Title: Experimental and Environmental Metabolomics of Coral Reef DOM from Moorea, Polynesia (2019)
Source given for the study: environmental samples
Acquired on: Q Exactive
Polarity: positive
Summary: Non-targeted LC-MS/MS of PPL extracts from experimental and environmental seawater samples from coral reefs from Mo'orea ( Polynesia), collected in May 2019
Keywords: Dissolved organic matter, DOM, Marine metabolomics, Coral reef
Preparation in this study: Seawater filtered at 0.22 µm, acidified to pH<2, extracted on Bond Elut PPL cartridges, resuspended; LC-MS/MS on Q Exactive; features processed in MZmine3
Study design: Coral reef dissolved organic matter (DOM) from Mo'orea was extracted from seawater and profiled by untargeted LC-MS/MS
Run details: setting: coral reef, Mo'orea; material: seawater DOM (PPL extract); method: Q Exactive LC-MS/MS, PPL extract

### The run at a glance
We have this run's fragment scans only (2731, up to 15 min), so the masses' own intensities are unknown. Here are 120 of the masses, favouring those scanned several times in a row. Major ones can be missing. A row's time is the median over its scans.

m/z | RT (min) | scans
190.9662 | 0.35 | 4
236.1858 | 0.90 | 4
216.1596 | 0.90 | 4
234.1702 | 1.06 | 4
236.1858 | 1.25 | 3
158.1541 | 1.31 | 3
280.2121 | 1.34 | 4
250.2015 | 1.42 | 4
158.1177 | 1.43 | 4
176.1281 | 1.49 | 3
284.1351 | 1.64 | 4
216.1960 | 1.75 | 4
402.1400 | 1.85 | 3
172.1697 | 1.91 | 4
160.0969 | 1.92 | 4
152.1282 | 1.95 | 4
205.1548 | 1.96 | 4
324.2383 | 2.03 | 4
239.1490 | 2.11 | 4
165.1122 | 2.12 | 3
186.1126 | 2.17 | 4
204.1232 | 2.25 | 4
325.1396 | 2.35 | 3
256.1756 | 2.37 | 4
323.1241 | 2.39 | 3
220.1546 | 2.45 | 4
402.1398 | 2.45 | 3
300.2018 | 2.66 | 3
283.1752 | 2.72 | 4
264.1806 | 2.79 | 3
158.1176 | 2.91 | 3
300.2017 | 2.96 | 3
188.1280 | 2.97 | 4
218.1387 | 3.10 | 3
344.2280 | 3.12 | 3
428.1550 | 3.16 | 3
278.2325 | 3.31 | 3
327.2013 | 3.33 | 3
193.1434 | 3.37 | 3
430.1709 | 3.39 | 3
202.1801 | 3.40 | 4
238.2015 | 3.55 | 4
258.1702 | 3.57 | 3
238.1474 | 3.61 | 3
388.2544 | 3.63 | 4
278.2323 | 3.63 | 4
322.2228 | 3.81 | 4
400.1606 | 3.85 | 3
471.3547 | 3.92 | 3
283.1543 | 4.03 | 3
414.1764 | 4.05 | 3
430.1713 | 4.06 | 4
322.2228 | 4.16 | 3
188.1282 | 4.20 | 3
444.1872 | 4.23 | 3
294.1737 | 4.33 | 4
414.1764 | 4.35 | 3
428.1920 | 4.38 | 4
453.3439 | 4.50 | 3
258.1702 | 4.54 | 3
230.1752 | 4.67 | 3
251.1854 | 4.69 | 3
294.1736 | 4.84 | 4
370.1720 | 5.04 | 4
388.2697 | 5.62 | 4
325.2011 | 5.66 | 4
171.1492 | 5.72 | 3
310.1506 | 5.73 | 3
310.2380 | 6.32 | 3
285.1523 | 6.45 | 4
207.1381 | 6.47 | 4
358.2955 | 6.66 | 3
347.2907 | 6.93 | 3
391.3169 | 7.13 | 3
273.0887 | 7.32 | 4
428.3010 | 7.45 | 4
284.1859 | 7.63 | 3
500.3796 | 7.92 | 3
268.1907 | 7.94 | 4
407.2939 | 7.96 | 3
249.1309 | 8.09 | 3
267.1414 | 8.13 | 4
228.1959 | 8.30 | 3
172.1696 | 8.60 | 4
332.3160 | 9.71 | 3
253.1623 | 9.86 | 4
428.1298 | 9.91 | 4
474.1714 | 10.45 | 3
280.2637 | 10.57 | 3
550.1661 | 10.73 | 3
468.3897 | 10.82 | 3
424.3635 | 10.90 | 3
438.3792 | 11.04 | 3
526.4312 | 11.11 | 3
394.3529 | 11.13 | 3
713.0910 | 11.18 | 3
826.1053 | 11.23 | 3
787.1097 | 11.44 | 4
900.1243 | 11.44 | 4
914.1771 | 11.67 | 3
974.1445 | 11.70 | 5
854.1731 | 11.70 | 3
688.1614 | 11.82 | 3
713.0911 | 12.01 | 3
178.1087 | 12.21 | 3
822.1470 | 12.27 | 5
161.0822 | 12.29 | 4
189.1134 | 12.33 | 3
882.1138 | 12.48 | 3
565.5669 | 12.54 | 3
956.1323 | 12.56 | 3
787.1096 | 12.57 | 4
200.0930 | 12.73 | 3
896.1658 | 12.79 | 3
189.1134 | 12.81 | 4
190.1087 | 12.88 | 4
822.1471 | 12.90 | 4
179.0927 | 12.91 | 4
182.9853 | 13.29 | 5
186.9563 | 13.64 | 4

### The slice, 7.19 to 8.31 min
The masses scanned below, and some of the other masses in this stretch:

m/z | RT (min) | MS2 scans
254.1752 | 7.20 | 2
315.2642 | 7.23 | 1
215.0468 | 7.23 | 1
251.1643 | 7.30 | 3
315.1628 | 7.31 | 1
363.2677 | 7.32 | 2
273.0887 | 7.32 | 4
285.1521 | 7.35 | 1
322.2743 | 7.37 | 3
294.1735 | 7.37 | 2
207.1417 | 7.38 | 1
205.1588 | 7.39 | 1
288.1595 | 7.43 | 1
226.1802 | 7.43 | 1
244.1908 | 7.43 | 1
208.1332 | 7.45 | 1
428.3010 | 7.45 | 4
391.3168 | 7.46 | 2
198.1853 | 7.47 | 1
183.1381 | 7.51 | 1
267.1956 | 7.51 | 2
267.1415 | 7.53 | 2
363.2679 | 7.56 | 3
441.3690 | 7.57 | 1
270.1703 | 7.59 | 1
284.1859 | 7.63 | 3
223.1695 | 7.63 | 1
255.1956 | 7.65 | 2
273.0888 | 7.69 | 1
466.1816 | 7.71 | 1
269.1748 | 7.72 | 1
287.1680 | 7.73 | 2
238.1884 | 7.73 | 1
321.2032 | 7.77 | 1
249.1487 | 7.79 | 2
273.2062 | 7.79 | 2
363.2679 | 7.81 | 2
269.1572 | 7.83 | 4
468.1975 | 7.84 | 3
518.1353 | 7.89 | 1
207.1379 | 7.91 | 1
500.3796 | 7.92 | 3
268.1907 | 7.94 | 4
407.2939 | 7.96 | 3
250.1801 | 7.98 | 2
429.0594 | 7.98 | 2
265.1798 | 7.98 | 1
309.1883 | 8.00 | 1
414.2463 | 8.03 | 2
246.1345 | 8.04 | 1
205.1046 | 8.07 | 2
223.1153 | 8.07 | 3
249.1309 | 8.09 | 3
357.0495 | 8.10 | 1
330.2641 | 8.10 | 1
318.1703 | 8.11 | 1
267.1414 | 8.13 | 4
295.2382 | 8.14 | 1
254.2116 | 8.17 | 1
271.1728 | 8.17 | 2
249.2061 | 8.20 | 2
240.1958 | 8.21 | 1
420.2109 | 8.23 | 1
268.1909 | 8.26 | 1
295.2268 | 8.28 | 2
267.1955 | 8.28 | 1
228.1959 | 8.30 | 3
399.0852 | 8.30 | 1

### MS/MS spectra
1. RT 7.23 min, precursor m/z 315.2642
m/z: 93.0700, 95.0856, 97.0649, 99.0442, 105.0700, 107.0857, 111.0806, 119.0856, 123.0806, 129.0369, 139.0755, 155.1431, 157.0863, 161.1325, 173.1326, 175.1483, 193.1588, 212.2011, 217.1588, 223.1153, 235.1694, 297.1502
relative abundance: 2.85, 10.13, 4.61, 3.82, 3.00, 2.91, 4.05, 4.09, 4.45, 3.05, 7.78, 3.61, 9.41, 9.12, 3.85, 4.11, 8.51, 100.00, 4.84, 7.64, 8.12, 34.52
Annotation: Ion formula C17H35N2O3+; adduct and structure open. Estimated probability 0.99.
Chance of each structure for C17H34N2O3 [M+H]+:
  2-[3-(decanoylamino)propyl-dimethylazaniumyl]acetate, CCCCCCCCCC(=O)NCCC[N+](C)(C)CC(=O)[O-] (0.25)
  not listed (0.75)
Assigned peaks:
  212.2011 = C13H26NO+
  161.1325 = C12H17+
  157.0863 = C8H13O3+
  139.0755 = C8H11O2+
  123.0806 = C8H11O+
  119.0856 = C9H11+
  111.0806 = C7H11O+
  97.0649 = C6H9O+
  95.0856 = C7H11+

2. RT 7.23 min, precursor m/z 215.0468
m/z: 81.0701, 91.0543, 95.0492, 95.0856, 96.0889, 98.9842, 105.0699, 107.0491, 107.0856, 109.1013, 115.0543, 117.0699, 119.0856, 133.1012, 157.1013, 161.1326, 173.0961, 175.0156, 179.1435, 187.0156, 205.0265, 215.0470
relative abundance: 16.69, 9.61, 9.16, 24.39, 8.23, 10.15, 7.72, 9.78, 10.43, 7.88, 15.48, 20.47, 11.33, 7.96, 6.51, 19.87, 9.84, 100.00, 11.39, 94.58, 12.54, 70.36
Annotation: C9H12O4P+; most likely C9H11O4P as [M+H]+. No structure assigned. Estimated probability 0.88.
Assigned peaks:
  215.0470 = precursor
  187.0156 = C7H8O4P+ loss of C2H4
  175.0156 = C6H8O4P+ loss of C3H4
  119.0856 = C9H11+ loss of HO4P
  117.0699 = C9H9+ loss of H3PO4
  115.0543 = C9H7+
  107.0856 = C8H11+
  107.0491 = C7H7O+
  105.0699 = C8H9+
  98.9842 = H4O4P+
  95.0856 = C7H11+
  95.0492 = C6H7O+
  91.0543 = C7H7+
  81.0701 = C6H9+

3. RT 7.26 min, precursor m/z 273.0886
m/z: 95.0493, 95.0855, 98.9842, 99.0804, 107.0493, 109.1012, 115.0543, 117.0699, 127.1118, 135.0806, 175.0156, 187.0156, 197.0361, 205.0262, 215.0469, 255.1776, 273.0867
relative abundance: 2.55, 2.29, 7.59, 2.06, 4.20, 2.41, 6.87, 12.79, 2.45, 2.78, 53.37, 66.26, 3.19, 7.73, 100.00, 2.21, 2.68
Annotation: Best ion formula, uncertain: C12H18O5P+. Estimated probability 0.78.
Assigned peaks:
  273.0867 = precursor
  215.0469 = C9H12O4P+ loss of C3H6O
  205.0262 = C7H10O5P+ loss of C5H8
  187.0156 = C7H8O4P+ loss of C5H10O
  175.0156 = C6H8O4P+ loss of C6H10O
  117.0699 = C9H9+
  115.0543 = C9H7+
  107.0493 = C7H7O+
  98.9842 = H4O4P+

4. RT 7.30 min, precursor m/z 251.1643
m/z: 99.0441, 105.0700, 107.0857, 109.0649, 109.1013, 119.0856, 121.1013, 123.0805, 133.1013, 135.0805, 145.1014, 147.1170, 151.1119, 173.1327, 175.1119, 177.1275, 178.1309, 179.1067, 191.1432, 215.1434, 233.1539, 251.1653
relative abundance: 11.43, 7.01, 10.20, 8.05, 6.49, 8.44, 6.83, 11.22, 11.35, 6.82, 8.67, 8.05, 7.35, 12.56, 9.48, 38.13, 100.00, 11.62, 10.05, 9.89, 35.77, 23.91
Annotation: C15H23O3+; most likely C15H22O3 as [M+H]+. No structure assigned. Estimated probability 0.86.
Assigned peaks:
  251.1653 = precursor
  233.1539 = C15H21O2+ loss of H2O
  215.1434 = C15H19O+ loss of 2 H2O
  191.1432 = C13H19O+ loss of C2H4O2
  179.1067 = C11H15O2+ loss of C4H8O
  177.1275 = C12H17O+ loss of C3H6O2
  175.1119 = C12H15O+ loss of C3H8O2
  173.1327 = C13H17+ loss of C2H6O3
  151.1119 = C10H15O+
  147.1170 = C11H15+
  145.1014 = C11H13+
  135.0805 = C9H11O+
  133.1013 = C10H13+
  123.0805 = C8H11O+
  119.0856 = C9H11+
  109.1013 = C8H13+
  109.0649 = C7H9O+
  107.0857 = C8H11+
  105.0700 = C8H9+
  99.0441 = C5H7O2+

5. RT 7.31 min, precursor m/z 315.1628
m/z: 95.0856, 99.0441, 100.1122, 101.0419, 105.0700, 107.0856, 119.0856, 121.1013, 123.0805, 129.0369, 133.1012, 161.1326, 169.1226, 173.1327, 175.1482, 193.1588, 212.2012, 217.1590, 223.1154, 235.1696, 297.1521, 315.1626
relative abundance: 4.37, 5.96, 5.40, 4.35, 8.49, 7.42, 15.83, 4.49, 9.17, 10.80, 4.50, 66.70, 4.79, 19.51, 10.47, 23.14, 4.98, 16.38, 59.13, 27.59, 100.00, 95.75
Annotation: C16H27O4S+; most likely C16H26O4S as [M+H]+. No structure assigned. Estimated probability 0.72.
Assigned peaks:
  315.1626 = precursor
  297.1521 = C16H25O3S+ loss of H2O
  235.1696 = C15H23O2+ loss of CH4O2S
  223.1154 = C13H19OS+ loss of C3H8O3
  217.1590 = C15H21O+
  193.1588 = C13H21O+
  175.1482 = C13H19+
  173.1327 = C13H17+
  169.1226 = C10H17O2+
  161.1326 = C12H17+
  133.1012 = C10H13+
  129.0369 = C6H9OS+
  123.0805 = C8H11O+
  119.0856 = C9H11+
  107.0856 = C8H11+
  105.0700 = C8H9+
  101.0419 = C5H9S+
  99.0441 = C5H7O2+
  95.0856 = C7H11+

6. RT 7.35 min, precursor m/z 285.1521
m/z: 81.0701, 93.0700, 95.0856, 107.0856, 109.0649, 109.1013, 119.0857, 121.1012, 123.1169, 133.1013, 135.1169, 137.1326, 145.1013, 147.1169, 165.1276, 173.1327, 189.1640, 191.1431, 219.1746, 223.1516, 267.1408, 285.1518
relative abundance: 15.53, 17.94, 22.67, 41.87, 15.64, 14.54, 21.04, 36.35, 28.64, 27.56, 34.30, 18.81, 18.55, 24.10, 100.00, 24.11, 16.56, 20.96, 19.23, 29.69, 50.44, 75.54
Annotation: Ion formula C15H25O3S+; adduct and structure open. Estimated probability 0.98.
Assigned peaks:
  285.1518 = precursor
  267.1408 = C15H23O2S+ loss of H2O
  223.1516 = C14H23S+ loss of CH2O3
  219.1746 = C15H23O+ loss of H2O2S
  191.1431 = C13H19O+ loss of C2H6O2S
  189.1640 = C14H21+ loss of CH4O3S
  173.1327 = C13H17+
  165.1276 = C11H17O+
  147.1169 = C11H15+
  145.1013 = C11H13+
  137.1326 = C10H17+
  135.1169 = C10H15+
  133.1013 = C10H13+
  123.1169 = C9H15+
  119.0857 = C9H11+
  109.1013 = C8H13+
  109.0649 = C7H9O+
  107.0856 = C8H11+
  95.0856 = C7H11+
  93.0700 = C7H9+
  81.0701 = C6H9+

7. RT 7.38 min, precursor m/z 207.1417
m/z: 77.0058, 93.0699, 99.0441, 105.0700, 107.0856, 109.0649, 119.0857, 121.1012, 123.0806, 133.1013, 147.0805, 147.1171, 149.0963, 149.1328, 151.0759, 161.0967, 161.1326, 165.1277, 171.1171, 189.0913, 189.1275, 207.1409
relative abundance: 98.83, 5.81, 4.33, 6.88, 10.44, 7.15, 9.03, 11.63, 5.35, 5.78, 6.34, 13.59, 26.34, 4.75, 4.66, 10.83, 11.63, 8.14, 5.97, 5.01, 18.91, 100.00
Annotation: Ion formula C10H23O2S+; adduct and structure open. Another ion of the same compound would help confirm this. Estimated probability 0.94.
Assigned peaks:
  207.1409 = precursor
  107.0856 = C8H11+
  93.0699 = C7H9+
  77.0058 = C2H5OS+

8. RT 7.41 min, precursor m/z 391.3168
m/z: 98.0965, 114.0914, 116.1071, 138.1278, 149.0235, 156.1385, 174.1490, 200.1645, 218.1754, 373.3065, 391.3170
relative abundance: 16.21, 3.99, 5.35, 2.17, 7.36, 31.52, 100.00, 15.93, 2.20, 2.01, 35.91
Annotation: C20H43N2O5+; most likely C20H42N2O5 as [M+H]+. No structure assigned. Estimated probability 0.73.
Assigned peaks:
  391.3170 = precursor
  200.1645 = C11H22NO2+
  174.1490 = C9H20NO2+
  156.1385 = C9H18NO+
  116.1071 = C6H14NO+
  98.0965 = C6H12N+

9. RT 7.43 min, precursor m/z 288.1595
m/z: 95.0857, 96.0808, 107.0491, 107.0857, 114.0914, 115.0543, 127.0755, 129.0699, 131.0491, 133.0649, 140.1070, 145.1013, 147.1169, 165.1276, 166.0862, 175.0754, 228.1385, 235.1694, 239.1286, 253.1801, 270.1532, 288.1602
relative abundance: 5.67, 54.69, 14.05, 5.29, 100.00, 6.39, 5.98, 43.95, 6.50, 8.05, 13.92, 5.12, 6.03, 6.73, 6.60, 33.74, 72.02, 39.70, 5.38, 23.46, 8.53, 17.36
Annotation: Ion formula C17H22NO3+; adduct and structure open. Estimated probability 1.00.
Assigned peaks:
  288.1602 = precursor
  228.1385 = C15H18NO+ loss of C2H4O2
  175.0754 = C11H11O2+
  166.0862 = C9H12NO2+
  165.1276 = C11H17O+
  147.1169 = C11H15+
  145.1013 = C11H13+
  140.1070 = C8H14NO+
  133.0649 = C9H9O+
  131.0491 = C9H7O+
  129.0699 = C10H9+
  127.0755 = C7H11O2+
  115.0543 = C9H7+
  114.0914 = C6H12NO+
  107.0857 = C8H11+
  107.0491 = C7H7O+
  96.0808 = C6H10N+
  95.0857 = C7H11+

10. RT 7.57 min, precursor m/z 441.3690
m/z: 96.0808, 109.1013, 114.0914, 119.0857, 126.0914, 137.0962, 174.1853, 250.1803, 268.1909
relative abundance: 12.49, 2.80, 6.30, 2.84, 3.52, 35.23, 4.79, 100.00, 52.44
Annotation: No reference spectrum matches. Ranked ion formulas (unconfirmed): C25H49N2O4+, score 0.64. If right, neutral C25H48N2O4, [M+H]+. Assuming C25H49N2O4+: peaks explained: 268.1909 C15H26NO3+, 174.1853 C10H24NO+, 137.0962 C9H13O+, 114.0914 C6H12NO+, 96.0808 C6H10N+.

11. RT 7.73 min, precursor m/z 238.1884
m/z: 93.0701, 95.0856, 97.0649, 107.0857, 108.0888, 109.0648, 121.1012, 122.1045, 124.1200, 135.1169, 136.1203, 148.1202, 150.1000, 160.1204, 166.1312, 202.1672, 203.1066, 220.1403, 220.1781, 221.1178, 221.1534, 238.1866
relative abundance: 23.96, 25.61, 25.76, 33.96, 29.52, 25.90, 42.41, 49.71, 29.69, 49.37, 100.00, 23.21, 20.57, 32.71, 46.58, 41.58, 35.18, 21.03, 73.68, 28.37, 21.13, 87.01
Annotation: Ion formula C15H25O2+; adduct and structure open. The selected precursor is its M+1 isotope peak.

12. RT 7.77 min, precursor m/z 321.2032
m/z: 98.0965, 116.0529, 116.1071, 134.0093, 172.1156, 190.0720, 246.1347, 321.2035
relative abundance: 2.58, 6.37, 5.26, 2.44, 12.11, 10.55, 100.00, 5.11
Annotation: Best ion formula, uncertain: C17H30NaO4+. Another ion of the same compound would help confirm this. Some main peaks are unassigned, so the spectrum may be mixed.

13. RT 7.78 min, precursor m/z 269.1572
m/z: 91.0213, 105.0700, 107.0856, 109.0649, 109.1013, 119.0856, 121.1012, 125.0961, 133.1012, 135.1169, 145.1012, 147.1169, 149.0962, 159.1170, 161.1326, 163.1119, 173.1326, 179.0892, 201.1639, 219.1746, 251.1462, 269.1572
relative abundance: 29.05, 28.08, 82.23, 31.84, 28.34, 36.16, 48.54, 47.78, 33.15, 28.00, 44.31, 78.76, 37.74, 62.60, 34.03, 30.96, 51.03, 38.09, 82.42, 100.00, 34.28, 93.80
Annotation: C15H25O2S+; most likely C15H24O2S as [M+H]+. No structure assigned. Estimated probability 0.72.
Assigned peaks:
  269.1572 = precursor
  251.1462 = C15H23OS+ loss of H2O
  219.1746 = C15H23O+ loss of H2OS
  201.1639 = C15H21+
  179.0892 = C11H15S+ loss of C4H10O2
  173.1326 = C13H17+
  163.1119 = C11H15O+
  161.1326 = C12H17+
  159.1170 = C12H15+
  149.0962 = C10H13O+
  147.1169 = C11H15+
  145.1012 = C11H13+
  135.1169 = C10H15+
  133.1012 = C10H13+
  125.0961 = C8H13O+
  119.0856 = C9H11+
  109.1013 = C8H13+
  109.0649 = C7H9O+
  107.0856 = C8H11+
  105.0700 = C8H9+
  91.0213 = C3H7OS+

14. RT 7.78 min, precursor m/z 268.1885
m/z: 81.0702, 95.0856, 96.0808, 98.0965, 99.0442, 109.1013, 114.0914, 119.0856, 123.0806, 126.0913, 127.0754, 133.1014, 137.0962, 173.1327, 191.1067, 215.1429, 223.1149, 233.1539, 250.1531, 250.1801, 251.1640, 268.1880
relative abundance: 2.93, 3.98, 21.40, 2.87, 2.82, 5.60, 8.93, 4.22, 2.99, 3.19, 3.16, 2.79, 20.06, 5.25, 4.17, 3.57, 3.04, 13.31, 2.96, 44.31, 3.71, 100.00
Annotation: Best ion formula, uncertain: C13H27NNaO3+. Another ion of the same compound would help confirm this. Estimated probability 0.59.
Assigned peaks:
  268.1880 = precursor
  173.1327 = C13H17+
  137.0962 = C9H13O+
  133.1014 = C10H13+
  127.0754 = C7H11O2+
  126.0913 = C7H12NO+
  123.0806 = C8H11O+
  119.0856 = C9H11+
  114.0914 = C6H12NO+
  109.1013 = C8H13+
  99.0442 = C5H7O2+
  98.0965 = C6H12N+
  96.0808 = C6H10N+
  95.0856 = C7H11+
  81.0702 = C6H9+

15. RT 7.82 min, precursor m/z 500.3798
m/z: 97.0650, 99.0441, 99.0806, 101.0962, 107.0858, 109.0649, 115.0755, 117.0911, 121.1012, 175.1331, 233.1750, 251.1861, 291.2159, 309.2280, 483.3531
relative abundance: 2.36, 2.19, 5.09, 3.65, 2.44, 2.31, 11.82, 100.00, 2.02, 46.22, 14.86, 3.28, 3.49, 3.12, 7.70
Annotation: [M+NH4]+ of C24H50O9, probably PPG (8), CC(O)COC(C)COC(C)COC(C)COC(C)COC(C)COC(C)COC(C)CO. Estimated probability 0.76. Class: Organooxygen compounds.
Chance of each structure for C24H50O9 [M+NH4]+:
  PPG (8), CC(O)COC(C)COC(C)COC(C)COC(C)COC(C)COC(C)COC(C)CO (0.76)
  OCCCOCCCOCCCOCCCOCCCOCCCOCCCOCCCO (0.05)
  CC(O)COC(C)COC(C)COC(C)COCC(C)OCC(C)OCC(C)OCC(C)O (0.04)
  not listed (0.15)
Assigned peaks:
  483.3531 = C24H51O9+ loss of NH3
  233.1750 = C12H25O4+
  175.1331 = C9H19O3+
  117.0911 = C6H13O2+
  115.0755 = C6H11O2+
  99.0806 = C6H11O+

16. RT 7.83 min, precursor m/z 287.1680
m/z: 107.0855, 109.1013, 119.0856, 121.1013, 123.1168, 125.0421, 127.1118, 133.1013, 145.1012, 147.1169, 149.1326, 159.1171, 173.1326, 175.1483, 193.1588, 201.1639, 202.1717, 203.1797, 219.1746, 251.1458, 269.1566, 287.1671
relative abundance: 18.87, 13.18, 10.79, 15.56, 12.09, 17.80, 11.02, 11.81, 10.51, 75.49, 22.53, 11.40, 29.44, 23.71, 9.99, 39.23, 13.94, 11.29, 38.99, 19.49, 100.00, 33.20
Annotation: Best ion formula, uncertain: C15H27O3S+. Another ion of the same compound would help confirm this. Estimated probability 0.86.
Assigned peaks:
  287.1671 = precursor
  269.1566 = C15H25O2S+ loss of H2O
  251.1458 = C15H23OS+ loss of 2 H2O
  219.1746 = C15H23O+
  203.1797 = C15H23+
  202.1717 = C15H22+•
  201.1639 = C15H21+
  193.1588 = C13H21O+ loss of C2H6O2S
  175.1483 = C13H19+
  173.1326 = C13H17+
  159.1171 = C12H15+
  149.1326 = C11H17+
  147.1169 = C11H15+
  145.1012 = C11H13+
  133.1013 = C10H13+
  127.1118 = C8H15O+
  125.0421 = C7H9S+
  123.1168 = C9H15+
  119.0856 = C9H11+
  109.1013 = C8H13+
  107.0855 = C8H11+

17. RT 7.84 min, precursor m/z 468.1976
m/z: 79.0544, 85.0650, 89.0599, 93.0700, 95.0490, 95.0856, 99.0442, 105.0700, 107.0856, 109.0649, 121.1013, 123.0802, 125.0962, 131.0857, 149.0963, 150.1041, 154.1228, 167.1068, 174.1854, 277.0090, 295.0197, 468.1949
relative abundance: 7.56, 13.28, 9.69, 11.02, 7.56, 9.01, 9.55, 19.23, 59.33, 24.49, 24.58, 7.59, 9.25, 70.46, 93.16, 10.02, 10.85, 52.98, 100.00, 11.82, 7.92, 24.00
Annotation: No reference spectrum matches. Ranked ion formulas (unconfirmed): C21H30N3O9+, score 0.72. If right, neutral C21H29N3O9, [M+H]+. Assuming C21H30N3O9+: fragments: 295.0197 C11H7N2O8+, 174.1854 C10H24NO+, 167.1068 C10H15O2+, 154.1228 C9H16NO+, 149.0963 C10H13O+, 131.0857 C10H11+, 125.0962 C8H13O+, 123.0802 C8H11O+, 109.0649 C7H9O+, 107.0856 C8H11+, 105.0700 C8H9+, 99.0442 C5H7O2+, 95.0856 C7H11+, 95.0490 C6H7O+, 93.0700 C7H9+, 89.0599 C4H9O2+, 85.0650 C5H9O+, 79.0544 C6H7+.

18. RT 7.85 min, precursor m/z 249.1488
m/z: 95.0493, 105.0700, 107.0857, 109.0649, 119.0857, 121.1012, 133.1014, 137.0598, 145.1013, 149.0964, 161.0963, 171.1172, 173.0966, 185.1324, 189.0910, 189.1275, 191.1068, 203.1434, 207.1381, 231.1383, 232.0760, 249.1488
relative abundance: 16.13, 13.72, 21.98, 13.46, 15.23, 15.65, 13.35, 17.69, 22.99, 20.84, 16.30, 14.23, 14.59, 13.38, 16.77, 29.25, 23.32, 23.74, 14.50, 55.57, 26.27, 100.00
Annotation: C15H21O3+; most likely C15H20O3 as [M+H]+. No structure assigned. Estimated probability 0.81. Class: Prenol lipids.
Assigned peaks:
  249.1488 = precursor
  231.1383 = C15H19O2+ loss of H2O
  207.1381 = C13H19O2+ loss of C2H2O
  203.1434 = C14H19O+ loss of CH2O2
  191.1068 = C12H15O2+ loss of C3H6O
  189.1275 = C13H17O+ loss of C2H4O2
  189.0910 = C12H13O2+ loss of C3H8O
  185.1324 = C14H17+ loss of CH2O2 + H2O
  173.0966 = C12H13O+ loss of C3H8O2
  171.1172 = C13H15+ loss of C2H6O3
  161.0963 = C11H13O+ loss of C4H8O2
  149.0964 = C10H13O+
  145.1013 = C11H13+
  137.0598 = C8H9O2+
  133.1014 = C10H13+
  119.0857 = C9H11+
  109.0649 = C7H9O+
  107.0857 = C8H11+
  105.0700 = C8H9+
  95.0493 = C6H7O+

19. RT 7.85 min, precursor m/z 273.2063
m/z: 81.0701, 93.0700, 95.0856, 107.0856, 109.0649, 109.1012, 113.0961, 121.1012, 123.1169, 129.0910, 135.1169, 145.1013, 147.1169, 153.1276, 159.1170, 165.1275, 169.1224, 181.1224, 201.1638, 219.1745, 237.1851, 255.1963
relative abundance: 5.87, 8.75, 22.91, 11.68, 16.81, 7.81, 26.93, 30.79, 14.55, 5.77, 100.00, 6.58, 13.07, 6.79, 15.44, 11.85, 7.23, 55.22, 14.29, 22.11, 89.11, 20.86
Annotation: C15H29O4+; most likely C15H28O4 as [M+H]+. No structure assigned. Estimated probability 0.91.
Assigned peaks:
  255.1963 = C15H27O3+ loss of H2O
  237.1851 = C15H25O2+ loss of 2 H2O
  219.1745 = C15H23O+ loss of 3 H2O
  201.1638 = C15H21+
  169.1224 = C10H17O2+
  159.1170 = C12H15+
  153.1276 = C10H17O+
  147.1169 = C11H15+
  145.1013 = C11H13+
  135.1169 = C10H15+
  129.0910 = C7H13O2+
  123.1169 = C9H15+
  113.0961 = C7H13O+
  109.1012 = C8H13+
  109.0649 = C7H9O+
  107.0856 = C8H11+
  95.0856 = C7H11+
  93.0700 = C7H9+
  81.0701 = C6H9+

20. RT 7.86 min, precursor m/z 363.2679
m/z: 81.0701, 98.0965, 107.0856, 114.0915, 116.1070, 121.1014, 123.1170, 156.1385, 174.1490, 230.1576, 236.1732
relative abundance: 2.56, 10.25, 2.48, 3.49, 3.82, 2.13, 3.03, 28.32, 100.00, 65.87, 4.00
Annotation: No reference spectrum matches. Ranked ion formulas (unconfirmed): C18H39N2O3S+, score 0.09. Low-mass fragments fit 174.1490 C9H20NO2+, 156.1385 C9H18NO+, 98.0965 C6H12N+.

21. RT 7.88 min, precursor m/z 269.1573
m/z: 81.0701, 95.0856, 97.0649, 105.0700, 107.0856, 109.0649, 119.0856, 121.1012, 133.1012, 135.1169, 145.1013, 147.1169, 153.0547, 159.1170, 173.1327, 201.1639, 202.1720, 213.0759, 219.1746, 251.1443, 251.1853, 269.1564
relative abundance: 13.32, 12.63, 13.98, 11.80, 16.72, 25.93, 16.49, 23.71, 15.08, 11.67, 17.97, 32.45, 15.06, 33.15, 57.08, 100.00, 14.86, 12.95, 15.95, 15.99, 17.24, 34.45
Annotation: C15H25O2S+; most likely C15H24O2S as [M+H]+. No structure assigned. Estimated probability 0.71.
Assigned peaks:
  269.1564 = precursor
  219.1746 = C15H23O+ loss of H2OS
  202.1720 = C15H22+•
  201.1639 = C15H21+
  173.1327 = C13H17+
  159.1170 = C12H15+
  147.1169 = C11H15+
  145.1013 = C11H13+
  135.1169 = C10H15+
  133.1012 = C10H13+
  119.0856 = C9H11+
  109.0649 = C7H9O+
  107.0856 = C8H11+
  105.0700 = C8H9+
  97.0649 = C6H9O+
  95.0856 = C7H11+
  81.0701 = C6H9+

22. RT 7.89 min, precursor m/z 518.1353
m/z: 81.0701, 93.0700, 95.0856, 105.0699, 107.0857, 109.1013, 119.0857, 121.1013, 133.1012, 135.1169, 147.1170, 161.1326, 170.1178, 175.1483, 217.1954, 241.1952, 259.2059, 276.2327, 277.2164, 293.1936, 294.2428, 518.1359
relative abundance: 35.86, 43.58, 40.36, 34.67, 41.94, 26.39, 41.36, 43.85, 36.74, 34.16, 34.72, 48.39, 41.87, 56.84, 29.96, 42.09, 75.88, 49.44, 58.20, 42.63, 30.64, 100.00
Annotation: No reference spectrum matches. Formula: undetermined. Low-mass fragments fit 170.1178 C9H16NO2+, 161.1326 C12H17+, 147.1170 C11H15+, 135.1169 C10H15+, 133.1012 C10H13+, 119.0857 C9H11+, 109.1013 C8H13+, 107.0857 C8H11+, 105.0699 C8H9+, 95.0856 C7H11+, 93.0700 C7H9+, 81.0701 C6H9+.

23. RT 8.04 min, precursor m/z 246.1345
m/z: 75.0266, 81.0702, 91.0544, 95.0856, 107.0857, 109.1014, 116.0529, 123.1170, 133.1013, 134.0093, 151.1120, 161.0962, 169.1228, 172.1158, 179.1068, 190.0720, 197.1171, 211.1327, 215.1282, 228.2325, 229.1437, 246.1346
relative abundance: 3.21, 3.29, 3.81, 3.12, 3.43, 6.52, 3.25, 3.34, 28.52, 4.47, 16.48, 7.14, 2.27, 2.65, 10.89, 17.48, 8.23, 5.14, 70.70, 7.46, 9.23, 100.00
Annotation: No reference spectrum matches. Formula: undetermined. Losses from the precursor: C4H8 to 190.0720. Low-mass fragments fit 109.1014 C8H13+.

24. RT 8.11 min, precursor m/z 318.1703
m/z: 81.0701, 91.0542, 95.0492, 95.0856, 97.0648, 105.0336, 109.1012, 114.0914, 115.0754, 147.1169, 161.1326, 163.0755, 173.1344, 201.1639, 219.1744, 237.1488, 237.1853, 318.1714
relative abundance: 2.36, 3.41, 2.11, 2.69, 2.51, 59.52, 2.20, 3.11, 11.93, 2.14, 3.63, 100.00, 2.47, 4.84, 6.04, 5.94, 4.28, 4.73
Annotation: Ion formula C18H24NO4+; adduct and structure open. Estimated probability 0.99.
Assigned peaks:
  318.1714 = precursor
  237.1488 = C14H21O3+ loss of C4H3NO
  219.1744 = C15H23O+ loss of C3HNO3
  201.1639 = C15H21+
  163.0755 = C10H11O2+
  115.0754 = C6H11O2+
  105.0336 = C7H5O+

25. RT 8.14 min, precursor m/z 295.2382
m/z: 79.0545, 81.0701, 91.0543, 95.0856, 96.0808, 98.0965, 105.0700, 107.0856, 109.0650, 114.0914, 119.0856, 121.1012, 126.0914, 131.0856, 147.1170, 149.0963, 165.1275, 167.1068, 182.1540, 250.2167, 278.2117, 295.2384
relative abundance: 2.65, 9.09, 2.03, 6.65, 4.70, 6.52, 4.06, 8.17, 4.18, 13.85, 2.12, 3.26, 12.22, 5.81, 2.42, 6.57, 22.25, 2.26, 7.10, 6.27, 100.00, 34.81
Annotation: Ion formula C17H31N2O2+; adduct and structure open. Estimated probability 0.99.
Assigned peaks:
  295.2384 = precursor
  278.2117 = C17H28NO2+ loss of NH3
  250.2167 = C16H28NO+ loss of CH3NO
  182.1540 = C11H20NO+
  165.1275 = C11H17O+
  149.0963 = C10H13O+
  131.0856 = C10H11+
  126.0914 = C7H12NO+
  114.0914 = C6H12NO+
  109.0650 = C7H9O+
  107.0856 = C8H11+
  105.0700 = C8H9+
  98.0965 = C6H12N+
  96.0808 = C6H10N+
  95.0856 = C7H11+
  81.0701 = C6H9+

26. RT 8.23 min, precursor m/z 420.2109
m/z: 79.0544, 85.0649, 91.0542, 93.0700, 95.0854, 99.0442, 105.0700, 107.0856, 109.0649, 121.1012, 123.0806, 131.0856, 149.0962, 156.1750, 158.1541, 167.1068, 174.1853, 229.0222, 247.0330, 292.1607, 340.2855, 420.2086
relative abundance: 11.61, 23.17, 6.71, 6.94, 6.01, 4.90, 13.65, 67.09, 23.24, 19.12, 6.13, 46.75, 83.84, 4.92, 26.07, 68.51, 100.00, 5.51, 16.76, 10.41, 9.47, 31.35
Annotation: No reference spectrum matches. Formula: undetermined. Low-mass fragments fit 174.1853 C10H24NO+, 167.1068 C10H15O2+, 158.1541 C9H20NO+, 149.0962 C10H13O+, 131.0856 C10H11+, 123.0806 C8H11O+, 109.0649 C7H9O+, 107.0856 C8H11+, 105.0700 C8H9+, 95.0854 C7H11+, 93.0700 C7H9+, 91.0542 C7H7+, 85.0649 C5H9O+, 79.0544 C6H7+.

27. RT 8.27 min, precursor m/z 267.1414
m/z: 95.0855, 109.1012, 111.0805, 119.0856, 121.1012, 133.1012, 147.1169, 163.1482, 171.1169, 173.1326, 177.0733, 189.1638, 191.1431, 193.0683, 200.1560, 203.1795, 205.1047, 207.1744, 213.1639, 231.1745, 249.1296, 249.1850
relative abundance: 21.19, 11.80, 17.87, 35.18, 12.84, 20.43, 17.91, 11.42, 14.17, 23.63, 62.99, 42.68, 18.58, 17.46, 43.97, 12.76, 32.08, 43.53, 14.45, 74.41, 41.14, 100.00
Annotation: C15H23O2S+; most likely C15H22O2S as [M+H]+. No structure assigned. This scan alone may not settle the call. Estimated probability 0.81.
Assigned peaks:
  207.1744 = C14H23O+ loss of COS
  205.1047 = C13H17S+ loss of C2H6O2
  203.1795 = C15H23+ loss of O2S
  200.1560 = C15H20+•
  193.0683 = C11H13OS+ loss of C4H10O
  191.1431 = C13H19O+ loss of C2H4OS
  189.1638 = C14H21+ loss of CH2O2S
  177.0733 = C11H13S+ loss of C4H10O2
  173.1326 = C13H17+ loss of C2H6O2S
  171.1169 = C13H15+
  163.1482 = C12H19+
  147.1169 = C11H15+
  133.1012 = C10H13+
  119.0856 = C9H11+
  111.0805 = C7H11O+
  109.1012 = C8H13+
  95.0855 = C7H11+

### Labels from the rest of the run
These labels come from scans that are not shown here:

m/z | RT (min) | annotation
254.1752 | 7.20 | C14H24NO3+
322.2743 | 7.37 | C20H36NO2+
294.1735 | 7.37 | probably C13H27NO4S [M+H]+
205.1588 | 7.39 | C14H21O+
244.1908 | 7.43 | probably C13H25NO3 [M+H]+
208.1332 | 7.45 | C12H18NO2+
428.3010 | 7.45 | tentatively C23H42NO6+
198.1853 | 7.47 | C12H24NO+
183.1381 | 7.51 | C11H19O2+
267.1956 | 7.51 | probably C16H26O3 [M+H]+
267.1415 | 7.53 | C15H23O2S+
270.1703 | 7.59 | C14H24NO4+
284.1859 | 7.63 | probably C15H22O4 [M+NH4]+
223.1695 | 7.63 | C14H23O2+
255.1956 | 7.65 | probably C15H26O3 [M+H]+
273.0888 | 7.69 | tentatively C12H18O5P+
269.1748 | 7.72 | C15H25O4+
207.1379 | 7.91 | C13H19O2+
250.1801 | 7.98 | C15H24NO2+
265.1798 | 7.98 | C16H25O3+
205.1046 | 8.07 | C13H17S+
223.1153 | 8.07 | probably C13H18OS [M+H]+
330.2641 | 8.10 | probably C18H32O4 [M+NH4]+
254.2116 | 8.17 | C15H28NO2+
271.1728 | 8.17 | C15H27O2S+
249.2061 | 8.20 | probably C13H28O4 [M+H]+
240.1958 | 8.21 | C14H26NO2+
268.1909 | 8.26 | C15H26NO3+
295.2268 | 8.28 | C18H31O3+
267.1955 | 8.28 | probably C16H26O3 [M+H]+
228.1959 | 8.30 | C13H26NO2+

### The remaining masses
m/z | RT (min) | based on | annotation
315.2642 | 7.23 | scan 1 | C17H35N2O3+
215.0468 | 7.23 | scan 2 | probably C9H11O4P [M+H]+
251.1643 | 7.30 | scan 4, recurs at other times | probably C15H22O3 [M+H]+ (perhaps background, or a peak's tail)
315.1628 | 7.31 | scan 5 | probably C16H26O4S [M+H]+
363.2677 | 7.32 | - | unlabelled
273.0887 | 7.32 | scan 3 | tentatively C12H18O5P+
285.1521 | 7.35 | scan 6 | C15H25O3S+
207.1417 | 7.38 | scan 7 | probably C10H23O2S+
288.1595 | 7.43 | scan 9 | C17H22NO3+
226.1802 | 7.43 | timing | probably [M+H-H2O]+ of the molecule that gives 244.1908 (C13H25NO3)
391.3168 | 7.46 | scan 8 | probably C20H42N2O5 [M+H]+
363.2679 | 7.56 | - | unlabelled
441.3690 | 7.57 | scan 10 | unlabelled
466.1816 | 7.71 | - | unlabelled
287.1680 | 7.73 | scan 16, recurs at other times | tentatively C15H27O3S+ (perhaps background, or a peak's tail)
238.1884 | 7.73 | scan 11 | perhaps an isotope peak of C15H25O2+
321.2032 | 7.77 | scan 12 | tentatively C17H30NaO4+ (the spectrum may be mixed)
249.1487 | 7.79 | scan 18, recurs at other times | probably C15H20O3 [M+H]+ (perhaps background, or a peak's tail)
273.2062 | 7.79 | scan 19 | probably C15H28O4 [M+H]+
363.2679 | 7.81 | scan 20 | unlabelled
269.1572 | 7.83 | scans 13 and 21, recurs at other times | probably C15H24O2S [M+H]+ (perhaps background, or a peak's tail)
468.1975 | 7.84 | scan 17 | unlabelled
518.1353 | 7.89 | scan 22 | unlabelled
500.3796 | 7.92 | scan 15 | likely PPG (8), C24H50O9 [M+NH4]+, usually a lab contaminant
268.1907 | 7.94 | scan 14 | tentatively C13H27NNaO3+
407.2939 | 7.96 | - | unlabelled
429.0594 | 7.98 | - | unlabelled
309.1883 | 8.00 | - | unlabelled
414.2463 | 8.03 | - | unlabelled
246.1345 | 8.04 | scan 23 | unlabelled
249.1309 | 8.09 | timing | probably [M+H-H2O]+ of the molecule that gives 267.1414 (C15H22O2S)
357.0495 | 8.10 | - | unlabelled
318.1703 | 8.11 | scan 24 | C18H24NO4+
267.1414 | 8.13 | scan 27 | probably C15H22O2S [M+H]+
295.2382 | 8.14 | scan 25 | C17H31N2O2+
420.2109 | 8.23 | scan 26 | unlabelled
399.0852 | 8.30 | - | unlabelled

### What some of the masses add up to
- At 7.43 min, 2 masses probably come from one molecule, C13H25NO3: 244.1908 [M+H]+ and 226.1802 [M+H-H2O]+.
- At 8.13 min, 2 masses probably come from one molecule, C15H22O2S: 267.1414 [M+H]+ and 249.1309 [M+H-H2O]+.